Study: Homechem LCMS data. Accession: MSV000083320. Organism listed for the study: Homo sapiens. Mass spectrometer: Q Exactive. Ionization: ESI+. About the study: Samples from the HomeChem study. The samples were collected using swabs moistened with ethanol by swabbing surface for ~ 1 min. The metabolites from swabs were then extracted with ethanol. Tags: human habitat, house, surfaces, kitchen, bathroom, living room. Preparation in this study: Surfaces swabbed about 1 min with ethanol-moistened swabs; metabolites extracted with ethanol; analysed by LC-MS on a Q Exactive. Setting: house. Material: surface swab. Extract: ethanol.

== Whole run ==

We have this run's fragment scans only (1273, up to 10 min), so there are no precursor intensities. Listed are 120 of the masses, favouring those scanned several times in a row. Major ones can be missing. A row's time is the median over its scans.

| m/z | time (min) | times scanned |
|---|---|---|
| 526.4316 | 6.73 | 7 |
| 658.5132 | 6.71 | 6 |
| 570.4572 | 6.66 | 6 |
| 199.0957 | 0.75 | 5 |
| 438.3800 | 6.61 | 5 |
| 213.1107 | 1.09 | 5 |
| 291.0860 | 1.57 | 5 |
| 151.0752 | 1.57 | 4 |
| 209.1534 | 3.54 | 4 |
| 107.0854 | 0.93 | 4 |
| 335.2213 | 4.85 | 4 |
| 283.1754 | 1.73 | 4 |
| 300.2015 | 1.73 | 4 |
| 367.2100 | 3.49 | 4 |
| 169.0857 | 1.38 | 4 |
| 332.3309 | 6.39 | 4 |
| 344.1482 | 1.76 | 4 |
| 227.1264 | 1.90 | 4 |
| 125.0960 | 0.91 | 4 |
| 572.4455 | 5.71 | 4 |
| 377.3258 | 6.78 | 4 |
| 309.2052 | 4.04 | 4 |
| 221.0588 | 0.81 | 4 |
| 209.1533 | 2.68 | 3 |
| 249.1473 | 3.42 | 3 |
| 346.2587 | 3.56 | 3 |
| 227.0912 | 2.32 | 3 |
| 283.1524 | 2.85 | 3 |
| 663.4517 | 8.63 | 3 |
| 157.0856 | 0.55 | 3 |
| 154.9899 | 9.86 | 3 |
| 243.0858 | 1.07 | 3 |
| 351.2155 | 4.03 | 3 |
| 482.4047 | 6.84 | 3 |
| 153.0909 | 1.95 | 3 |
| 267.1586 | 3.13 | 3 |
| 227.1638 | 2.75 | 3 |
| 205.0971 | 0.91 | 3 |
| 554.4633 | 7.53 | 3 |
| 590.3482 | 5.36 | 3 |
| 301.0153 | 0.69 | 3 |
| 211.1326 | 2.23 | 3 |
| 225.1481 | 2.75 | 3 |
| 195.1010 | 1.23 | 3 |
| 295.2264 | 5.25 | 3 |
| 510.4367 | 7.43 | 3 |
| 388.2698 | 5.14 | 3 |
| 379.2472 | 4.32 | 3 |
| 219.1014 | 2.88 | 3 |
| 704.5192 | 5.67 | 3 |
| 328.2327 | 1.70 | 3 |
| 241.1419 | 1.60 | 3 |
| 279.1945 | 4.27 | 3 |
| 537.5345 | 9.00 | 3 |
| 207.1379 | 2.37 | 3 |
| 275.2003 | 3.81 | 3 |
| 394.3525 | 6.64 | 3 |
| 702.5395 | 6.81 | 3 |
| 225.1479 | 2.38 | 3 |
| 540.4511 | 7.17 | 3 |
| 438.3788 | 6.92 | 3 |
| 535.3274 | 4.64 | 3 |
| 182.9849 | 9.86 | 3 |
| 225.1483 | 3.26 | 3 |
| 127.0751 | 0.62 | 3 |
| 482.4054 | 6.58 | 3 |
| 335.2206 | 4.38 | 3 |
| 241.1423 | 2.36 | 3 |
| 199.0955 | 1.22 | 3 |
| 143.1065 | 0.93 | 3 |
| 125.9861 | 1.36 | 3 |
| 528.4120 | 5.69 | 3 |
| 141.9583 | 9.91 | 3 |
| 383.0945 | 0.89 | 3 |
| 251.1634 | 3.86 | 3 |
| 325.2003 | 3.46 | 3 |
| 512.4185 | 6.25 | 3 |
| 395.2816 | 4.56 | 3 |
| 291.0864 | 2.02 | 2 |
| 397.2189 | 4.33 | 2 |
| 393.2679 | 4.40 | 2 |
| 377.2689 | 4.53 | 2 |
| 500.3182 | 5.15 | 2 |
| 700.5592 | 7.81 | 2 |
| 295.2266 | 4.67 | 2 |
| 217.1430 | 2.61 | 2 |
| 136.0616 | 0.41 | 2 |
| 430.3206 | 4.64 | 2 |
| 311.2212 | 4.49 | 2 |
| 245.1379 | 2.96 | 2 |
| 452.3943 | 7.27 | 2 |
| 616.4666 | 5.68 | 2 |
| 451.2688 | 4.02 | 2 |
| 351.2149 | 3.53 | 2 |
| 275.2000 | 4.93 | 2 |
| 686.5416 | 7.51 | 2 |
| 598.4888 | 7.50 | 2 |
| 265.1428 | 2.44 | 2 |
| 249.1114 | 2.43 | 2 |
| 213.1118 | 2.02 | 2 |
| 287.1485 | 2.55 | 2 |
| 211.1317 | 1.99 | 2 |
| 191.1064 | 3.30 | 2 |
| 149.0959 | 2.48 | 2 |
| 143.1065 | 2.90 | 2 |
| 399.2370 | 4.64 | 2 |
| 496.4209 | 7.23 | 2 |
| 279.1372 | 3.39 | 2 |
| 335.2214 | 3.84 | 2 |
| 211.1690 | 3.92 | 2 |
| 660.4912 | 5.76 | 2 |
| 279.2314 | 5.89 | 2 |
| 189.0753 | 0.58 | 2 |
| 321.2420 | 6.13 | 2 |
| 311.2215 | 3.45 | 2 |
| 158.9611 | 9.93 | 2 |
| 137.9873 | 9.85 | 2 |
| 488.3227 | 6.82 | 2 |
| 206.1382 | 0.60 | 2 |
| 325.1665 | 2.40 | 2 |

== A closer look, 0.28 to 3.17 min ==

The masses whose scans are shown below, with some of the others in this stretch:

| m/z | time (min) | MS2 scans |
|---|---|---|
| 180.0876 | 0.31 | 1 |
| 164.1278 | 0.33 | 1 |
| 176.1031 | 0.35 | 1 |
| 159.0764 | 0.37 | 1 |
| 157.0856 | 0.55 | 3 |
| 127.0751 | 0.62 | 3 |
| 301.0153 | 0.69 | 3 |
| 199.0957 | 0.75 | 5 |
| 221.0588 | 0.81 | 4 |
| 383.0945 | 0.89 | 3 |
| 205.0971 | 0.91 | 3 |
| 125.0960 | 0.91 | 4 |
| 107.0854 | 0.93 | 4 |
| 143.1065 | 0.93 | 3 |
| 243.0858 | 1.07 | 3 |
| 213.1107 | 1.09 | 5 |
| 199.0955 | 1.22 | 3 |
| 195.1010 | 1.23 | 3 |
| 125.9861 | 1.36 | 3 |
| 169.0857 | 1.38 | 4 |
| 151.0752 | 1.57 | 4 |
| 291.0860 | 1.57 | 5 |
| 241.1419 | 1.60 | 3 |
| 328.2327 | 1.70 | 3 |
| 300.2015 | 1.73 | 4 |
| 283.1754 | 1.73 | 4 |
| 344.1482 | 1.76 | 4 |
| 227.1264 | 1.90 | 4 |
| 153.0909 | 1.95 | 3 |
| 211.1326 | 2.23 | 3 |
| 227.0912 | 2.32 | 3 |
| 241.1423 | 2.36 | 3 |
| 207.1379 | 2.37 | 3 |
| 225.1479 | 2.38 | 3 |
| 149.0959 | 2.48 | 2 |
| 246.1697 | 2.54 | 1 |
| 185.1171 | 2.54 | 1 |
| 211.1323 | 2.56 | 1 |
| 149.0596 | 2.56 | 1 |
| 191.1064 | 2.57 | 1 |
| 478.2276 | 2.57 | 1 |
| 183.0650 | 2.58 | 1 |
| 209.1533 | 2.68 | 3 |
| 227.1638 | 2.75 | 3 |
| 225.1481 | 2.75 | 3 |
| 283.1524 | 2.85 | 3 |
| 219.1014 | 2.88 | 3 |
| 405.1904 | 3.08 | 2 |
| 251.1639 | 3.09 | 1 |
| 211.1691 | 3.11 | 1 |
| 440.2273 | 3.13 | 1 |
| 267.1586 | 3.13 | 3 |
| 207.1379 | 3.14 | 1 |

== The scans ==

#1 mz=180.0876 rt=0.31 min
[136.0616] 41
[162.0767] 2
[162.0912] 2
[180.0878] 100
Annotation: Tentative composition C7H10N5O+. (p = 0.61).
Chance of each structure for C7H9N5O [M+H]+: 2-(6-aminopurin-9-yl)ethanol, Nc1ncnc2c1ncn2CCO, p=29% | 2-(6-imino-7H-purin-1-yl)ethanol, N=c1c2[nH]cnc2ncn1CCO, p=11% | other, p=60%
Peak formulas, by exact mass: 136.0616 C5H6N5+ (loss of C2H4O) | 180.0878 C7H10N5O+ (precursor)

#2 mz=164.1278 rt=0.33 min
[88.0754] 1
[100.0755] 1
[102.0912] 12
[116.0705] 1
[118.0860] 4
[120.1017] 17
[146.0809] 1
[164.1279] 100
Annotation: Ion formula C7H18NO3+; adduct and structure open. (p = 1.00).
Peak formulas, by exact mass: 88.0754 C4H10NO+ (loss of C3H8O2) | 100.0755 C5H10NO+ | 102.0912 C5H12NO+ (loss of C2H6O2) | 118.0860 C5H12NO2+ (loss of C2H6O) | 120.1017 C5H14NO2+ (loss of C2H4O) | 164.1279 C7H18NO3+ (precursor)

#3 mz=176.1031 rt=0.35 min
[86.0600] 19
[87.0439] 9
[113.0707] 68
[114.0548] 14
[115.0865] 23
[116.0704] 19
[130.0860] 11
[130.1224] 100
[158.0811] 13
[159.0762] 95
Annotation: Tentatively Citrulline, NC(=O)NCCCC(N)C(=O)O (C6H13N3O3, [M+H]+). (p = 0.64).
Chance of each structure for C6H13N3O3 [M+H]+: Citrulline, NC(=O)NCCCC(N)C(=O)O, p=64% | other, p=36%
Peak formulas, by exact mass: 86.0600 C4H8NO+ (loss of C2H6N2O2) | 87.0439 C4H7O2+ (loss of C2H7N3O) | 113.0707 C5H9N2O+ (loss of CH5NO2) | 114.0548 C5H8NO2+ (loss of CH6N2O) | 115.0865 C5H11N2O+ (loss of CH3NO2) | 116.0704 C5H10NO2+ (loss of CH4N2O) | 159.0762 C6H11N2O3+ (loss of NH3)

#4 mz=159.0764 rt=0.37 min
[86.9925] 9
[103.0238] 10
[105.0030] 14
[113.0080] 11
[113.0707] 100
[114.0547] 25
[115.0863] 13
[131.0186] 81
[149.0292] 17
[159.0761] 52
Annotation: Elutes with scan 3, and together they fit one molecule, C6H13N3O3, as [M+H]+ there and [M+H-NH3]+ here. That would make the ion C6H11N2O3+.
Peak formulas, by exact mass: 113.0707 C5H9N2O+ (loss of CH2O2) | 114.0547 C5H8NO2+ (loss of CH3NO) | 115.0863 C5H11N2O+ (loss of CO2) | 159.0761 C6H11N2O3+ (precursor)

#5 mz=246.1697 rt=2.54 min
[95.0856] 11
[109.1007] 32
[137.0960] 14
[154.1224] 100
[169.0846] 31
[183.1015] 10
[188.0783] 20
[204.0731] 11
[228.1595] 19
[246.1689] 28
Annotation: Ion formula C12H24NO4+; adduct and structure open. (p = 0.96).
Peak formulas, by exact mass: 95.0856 C7H11+ | 109.1007 C8H13+ | 137.0960 C9H13O+ | 154.1224 C9H16NO+ (loss of C3H8O3) | 183.1015 C10H15O3+ | 228.1595 C12H22NO3+ (loss of H2O) | 246.1689 C12H24NO4+ (precursor)

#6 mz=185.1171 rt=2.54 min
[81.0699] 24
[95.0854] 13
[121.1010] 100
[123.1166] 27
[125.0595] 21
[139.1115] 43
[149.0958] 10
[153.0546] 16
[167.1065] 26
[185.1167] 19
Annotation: Ion formula C10H17O3+; adduct and structure open. (p = 1.00).
Peak formulas, by exact mass: 81.0699 C6H9+ | 95.0854 C7H11+ (loss of C3H6O3) | 121.1010 C9H13+ (loss of CH2O2 + H2O) | 123.1166 C9H15+ (loss of CH2O3) | 125.0595 C7H9O2+ (loss of C3H8O) | 139.1115 C9H15O+ (loss of CH2O2) | 149.0958 C10H13O+ (loss of 2 H2O) | 167.1065 C10H15O2+ (loss of H2O) | 185.1167 C10H17O3+ (precursor)

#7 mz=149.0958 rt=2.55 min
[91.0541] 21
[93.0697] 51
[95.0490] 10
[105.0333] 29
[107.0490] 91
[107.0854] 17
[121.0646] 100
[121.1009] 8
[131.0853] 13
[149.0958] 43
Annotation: Ion formula C10H13O+; adduct and structure open. (p = 1.00).
Peak formulas, by exact mass: 91.0541 C7H7+ (loss of C3H6O) | 93.0697 C7H9+ (loss of C3H4O) | 95.0490 C6H7O+ (loss of C4H6) | 105.0333 C7H5O+ (loss of C3H8) | 107.0490 C7H7O+ (loss of C3H6) | 107.0854 C8H11+ (loss of C2H2O) | 121.0646 C8H9O+ (loss of C2H4) | 121.1009 C9H13+ (loss of CO) | 131.0853 C10H11+ (loss of H2O) | 149.0958 C10H13O+ (precursor)

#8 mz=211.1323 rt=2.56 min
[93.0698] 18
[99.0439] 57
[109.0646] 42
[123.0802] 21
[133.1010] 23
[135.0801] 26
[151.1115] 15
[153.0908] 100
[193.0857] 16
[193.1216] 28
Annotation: The ion is best explained as C12H19O3+.
Peak formulas, by exact mass: 93.0698 C7H9+ | 99.0439 C5H7O2+ | 109.0646 C7H9O+ | 123.0802 C8H11O+ (loss of C4H8O2) | 133.1010 C10H13+ (loss of C2H6O3) | 135.0801 C9H11O+ (loss of C3H8O2) | 151.1115 C10H15O+ (loss of C2H4O2) | 153.0908 C9H13O2+ (loss of C3H6O) | 193.1216 C12H17O2+ (loss of H2O)

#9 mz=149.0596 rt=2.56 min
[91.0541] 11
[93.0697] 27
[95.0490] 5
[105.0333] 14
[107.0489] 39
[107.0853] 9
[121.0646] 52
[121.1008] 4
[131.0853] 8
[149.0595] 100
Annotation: Ion formula C9H9O2+; adduct and structure open. (p = 1.00).
Peak formulas, by exact mass: 91.0541 C7H7+ (loss of C2H2O2) | 93.0697 C7H9+ (loss of C2O2) | 95.0490 C6H7O+ (loss of C3H2O) | 105.0333 C7H5O+ (loss of C2H4O) | 107.0489 C7H7O+ (loss of C2H2O) | 121.0646 C8H9O+ (loss of CO) | 149.0595 C9H9O2+ (precursor)

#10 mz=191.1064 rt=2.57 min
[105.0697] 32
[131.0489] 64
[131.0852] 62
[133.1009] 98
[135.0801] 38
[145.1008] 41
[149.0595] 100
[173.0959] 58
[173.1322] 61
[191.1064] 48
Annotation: Ion formula C12H15O2+; adduct and structure open. (p = 1.00).
Peak formulas, by exact mass: 105.0697 C8H9+ (loss of C4H6O2) | 131.0489 C9H7O+ (loss of C3H8O) | 131.0852 C10H11+ (loss of C2H4O2) | 133.1009 C10H13+ (loss of C2H2O2) | 135.0801 C9H11O+ (loss of C3H4O) | 145.1008 C11H13+ (loss of CH2O2) | 149.0595 C9H9O2+ (loss of C3H6) | 173.0959 C12H13O+ (loss of H2O) | 191.1064 C12H15O2+ (precursor)

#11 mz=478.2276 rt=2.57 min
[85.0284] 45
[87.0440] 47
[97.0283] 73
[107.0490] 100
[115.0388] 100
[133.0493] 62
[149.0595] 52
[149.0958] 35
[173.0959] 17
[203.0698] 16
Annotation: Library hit: CC(CCc1ccc(O)cc1)OC1OC(COC2OCC(O)(CO)C2O)C(O)C(O)C1O; C21H32O11; [M+NH4]+. Isomers are not excluded.
Peak formulas, by exact mass: 85.0284 C4H5O2+ | 87.0440 C4H7O2+ | 97.0283 C5H5O2+ | 107.0490 C7H7O+ | 115.0388 C5H7O3+ | 133.0493 C5H9O4+ | 149.0595 C9H9O2+ | 149.0958 C10H13O+ | 173.0959 C12H13O+ | 203.0698 C12H11O3+

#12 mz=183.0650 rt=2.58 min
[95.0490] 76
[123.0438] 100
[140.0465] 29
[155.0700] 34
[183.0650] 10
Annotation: Level 2: Syringaldehyde | C9H10O4 | [M+H]+ | c1c(C=O)cc(OC)c(O)c1OC.
Peak formulas, by exact mass: 95.0490 C6H7O+ (loss of C3H4O3) | 123.0438 C7H7O2+ (loss of C2H4O2) | 140.0465 C7H8O3+• | 155.0700 C8H11O3+ (loss of CO) | 183.0650 C9H11O4+ (precursor)

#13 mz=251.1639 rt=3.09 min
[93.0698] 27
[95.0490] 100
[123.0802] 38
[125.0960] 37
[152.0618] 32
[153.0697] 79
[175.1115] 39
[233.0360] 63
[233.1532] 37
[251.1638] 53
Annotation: C15H23O3+; most likely C15H22O3 as [M+H]+. No structure assigned. (p = 0.95).
Peak formulas, by exact mass: 93.0698 C7H9+ | 95.0490 C6H7O+ | 123.0802 C8H11O+ | 125.0960 C8H13O+ | 153.0697 C12H9+ | 175.1115 C12H15O+ (loss of C3H8O2) | 233.1532 C15H21O2+ (loss of H2O) | 251.1638 C15H23O3+ (precursor)

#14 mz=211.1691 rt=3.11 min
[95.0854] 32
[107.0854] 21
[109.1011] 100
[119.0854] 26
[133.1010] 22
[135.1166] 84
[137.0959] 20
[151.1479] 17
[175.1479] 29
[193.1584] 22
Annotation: Ion formula C13H23O2+; adduct and structure open. (p = 1.00).
Peak formulas, by exact mass: 95.0854 C7H11+ | 107.0854 C8H11+ | 109.1011 C8H13+ | 133.1010 C10H13+ | 135.1166 C10H15+ (loss of C3H8O2) | 137.0959 C9H13O+ (loss of C4H10O) | 151.1479 C11H19+ (loss of C2H4O2) | 175.1479 C13H19+ (loss of 2 H2O) | 193.1584 C13H21O+ (loss of H2O)

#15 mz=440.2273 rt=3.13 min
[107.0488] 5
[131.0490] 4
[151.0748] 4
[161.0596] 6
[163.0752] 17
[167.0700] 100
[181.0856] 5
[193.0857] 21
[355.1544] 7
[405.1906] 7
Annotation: Tentatively 5,5'-Dimethoxysecoisolariciresinol, COc1cc(CC(CO)C(CO)Cc2cc(OC)c(O)c(OC)c2)cc(OC)c1O (C22H30O8, [M+NH4]+). (p = 0.54). Class: Dibenzylbutane lignans.
Chance of each structure for C22H30O8 [M+NH4]+: 5,5'-Dimethoxysecoisolariciresinol, COc1cc(CC(CO)C(CO)Cc2cc(OC)c(O)c(OC)c2)cc(OC)c1O, p=54% | other, p=46%
Peak formulas, by exact mass: 107.0488 C7H7O+ | 131.0490 C9H7O+ | 151.0748 C9H11O2+ | 161.0596 C10H9O2+ | 163.0752 C10H11O2+ | 167.0700 C9H11O3+ | 181.0856 C10H13O3+ | 193.0857 C11H13O3+ | 355.1544 C21H23O5+ | 405.1906 C22H29O7+ (loss of H2O + NH3)

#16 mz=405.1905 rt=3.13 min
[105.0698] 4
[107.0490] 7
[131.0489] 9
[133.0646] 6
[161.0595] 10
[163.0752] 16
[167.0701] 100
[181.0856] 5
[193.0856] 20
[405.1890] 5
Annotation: Elutes with scan 15, and together they fit one molecule, C22H30O8, as [M+NH4]+ there and [M+H-H2O]+ here. So this ion is probably C22H29O7+.
Peak formulas, by exact mass: 107.0490 C7H7O+ | 131.0489 C9H7O+ | 133.0646 C9H9O+ | 161.0595 C10H9O2+ | 163.0752 C10H11O2+ | 167.0701 C9H11O3+ | 181.0856 C10H13O3+ | 193.0856 C11H13O3+ | 405.1890 C22H29O7+ (precursor)

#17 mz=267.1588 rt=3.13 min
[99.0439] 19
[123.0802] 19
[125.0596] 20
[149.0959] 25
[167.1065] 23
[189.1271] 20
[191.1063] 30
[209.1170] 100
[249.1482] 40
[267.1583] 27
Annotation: Ion formula C15H23O4+; adduct and structure open. (p = 1.00).
Peak formulas, by exact mass: 99.0439 C5H7O2+ | 123.0802 C8H11O+ | 125.0596 C7H9O2+ | 149.0959 C10H13O+ | 167.1065 C10H15O2+ | 189.1271 C13H17O+ (loss of C2H6O3) | 191.1063 C12H15O2+ (loss of C3H8O2) | 209.1170 C12H17O3+ (loss of C3H6O) | 249.1482 C15H21O3+ (loss of H2O) | 267.1583 C15H23O4+ (precursor)

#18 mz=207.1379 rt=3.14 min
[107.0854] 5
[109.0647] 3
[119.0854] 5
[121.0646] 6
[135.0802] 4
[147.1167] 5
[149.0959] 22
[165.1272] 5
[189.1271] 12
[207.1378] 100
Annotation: Ion formula C13H19O2+; adduct and structure open. (p = 1.00).
Peak formulas, by exact mass: 107.0854 C8H11+ | 109.0647 C7H9O+ (loss of C6H10O) | 119.0854 C9H11+ (loss of C4H8O2) | 121.0646 C8H9O+ (loss of C5H10O) | 135.0802 C9H11O+ (loss of C4H8O) | 147.1167 C11H15+ (loss of C2H4O2) | 149.0959 C10H13O+ (loss of C3H6O) | 165.1272 C11H17O+ (loss of C2H2O) | 189.1271 C13H17O+ (loss of H2O) | 207.1378 C13H19O2+ (precursor)

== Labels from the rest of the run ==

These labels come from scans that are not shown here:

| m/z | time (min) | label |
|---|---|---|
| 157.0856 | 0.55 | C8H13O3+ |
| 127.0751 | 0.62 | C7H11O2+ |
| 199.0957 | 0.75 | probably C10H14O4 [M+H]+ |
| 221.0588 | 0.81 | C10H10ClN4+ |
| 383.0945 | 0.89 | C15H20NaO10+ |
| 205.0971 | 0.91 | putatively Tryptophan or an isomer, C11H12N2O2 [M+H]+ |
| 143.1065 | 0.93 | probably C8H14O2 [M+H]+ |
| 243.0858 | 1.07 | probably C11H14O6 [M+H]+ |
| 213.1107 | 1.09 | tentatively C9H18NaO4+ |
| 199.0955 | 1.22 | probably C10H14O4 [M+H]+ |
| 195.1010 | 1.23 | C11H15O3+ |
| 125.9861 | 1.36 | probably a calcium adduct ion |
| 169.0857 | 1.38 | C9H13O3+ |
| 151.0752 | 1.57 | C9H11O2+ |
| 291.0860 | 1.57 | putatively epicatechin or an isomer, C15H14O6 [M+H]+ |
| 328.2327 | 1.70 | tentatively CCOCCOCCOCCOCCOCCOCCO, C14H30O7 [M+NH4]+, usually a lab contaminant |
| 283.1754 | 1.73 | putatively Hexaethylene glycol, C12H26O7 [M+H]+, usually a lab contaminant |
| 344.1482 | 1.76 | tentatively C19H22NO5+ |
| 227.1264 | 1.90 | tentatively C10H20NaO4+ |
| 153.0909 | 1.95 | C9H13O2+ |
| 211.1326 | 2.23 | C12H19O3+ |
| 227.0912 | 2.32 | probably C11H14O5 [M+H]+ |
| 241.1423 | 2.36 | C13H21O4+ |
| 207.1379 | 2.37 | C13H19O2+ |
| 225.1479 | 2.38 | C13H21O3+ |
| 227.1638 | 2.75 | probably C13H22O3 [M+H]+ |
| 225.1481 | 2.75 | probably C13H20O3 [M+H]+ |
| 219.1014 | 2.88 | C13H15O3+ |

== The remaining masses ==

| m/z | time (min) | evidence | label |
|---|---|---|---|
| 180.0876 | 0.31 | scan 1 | tentatively C7H10N5O+ |
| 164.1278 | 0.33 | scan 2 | C7H18NO3+ |
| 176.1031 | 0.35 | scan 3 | tentatively Citrulline, C6H13N3O3 [M+H]+ |
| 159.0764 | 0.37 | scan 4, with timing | probably [M+H-NH3]+ of the molecule that gives 176.1031 (tentatively Citrulline) |
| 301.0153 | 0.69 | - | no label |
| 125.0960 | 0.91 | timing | probably [M+H-H2O]+ of the molecule that gives 143.1065 (C8H14O2) |
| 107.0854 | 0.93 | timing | probably [M+H-2H2O]+ of the molecule that gives 143.1065 (C8H14O2) |
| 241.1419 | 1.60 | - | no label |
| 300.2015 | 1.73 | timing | probably [M+NH4]+ of the molecule that gives 283.1754 (putatively Hexaethylene glycol), usually a lab contaminant |
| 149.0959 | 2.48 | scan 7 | C10H13O+ |
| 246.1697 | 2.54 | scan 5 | C12H24NO4+ |
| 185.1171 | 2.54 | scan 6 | C10H17O3+ |
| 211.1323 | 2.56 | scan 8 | C12H19O3+ |
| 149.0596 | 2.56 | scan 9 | C9H9O2+ |
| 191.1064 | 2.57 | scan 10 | C12H15O2+ |
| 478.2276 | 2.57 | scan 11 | putatively CC(CCc1ccc(O)cc1)OC1OC(COC2OCC(O)(CO)C2O)C(O)C(O)C1O or an isomer, C21H32O11 [M+NH4]+ |
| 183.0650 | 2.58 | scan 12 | putatively Syringaldehyde, C9H10O4 [M+H]+ |
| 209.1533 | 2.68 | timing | probably [M+H-H2O]+ of the molecule that gives 227.1638 (C13H22O3) |
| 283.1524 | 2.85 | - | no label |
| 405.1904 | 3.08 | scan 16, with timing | probably [M+H-H2O]+ of the molecule that gives 440.2273 (tentatively 5,5'-Dimethoxysecoisolariciresinol) |
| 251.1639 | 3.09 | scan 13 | probably C15H22O3 [M+H]+ |
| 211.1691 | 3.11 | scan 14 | C13H23O2+ |
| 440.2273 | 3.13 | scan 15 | tentatively 5,5'-Dimethoxysecoisolariciresinol, C22H30O8 [M+NH4]+ |
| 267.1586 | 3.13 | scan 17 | C15H23O4+ |
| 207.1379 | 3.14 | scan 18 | C13H19O2+ |

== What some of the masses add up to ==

- At 0.35 min, 2 masses probably come from one molecule, tentatively Citrulline (C6H13N3O3): 176.1031 [M+H]+ and 159.0764 [M+H-NH3]+.
- At 0.93 min, 3 masses probably come from one molecule, C8H14O2: 143.1065 [M+H]+, 125.0960 [M+H-H2O]+ and 107.0854 [M+H-2H2O]+.
- At 1.73 min, 2 masses probably come from one molecule, putatively Hexaethylene glycol (C12H26O7), usually a lab contaminant: 283.1754 [M+H]+ and 300.2015 [M+NH4]+.
- At 2.75 min, 2 masses probably come from one molecule, C13H22O3: 227.1638 [M+H]+ and 209.1533 [M+H-H2O]+.
- At 3.13 min, 2 masses probably come from one molecule, tentatively 5,5'-Dimethoxysecoisolariciresinol (C22H30O8): 440.2273 [M+NH4]+ and 405.1904 [M+H-H2O]+.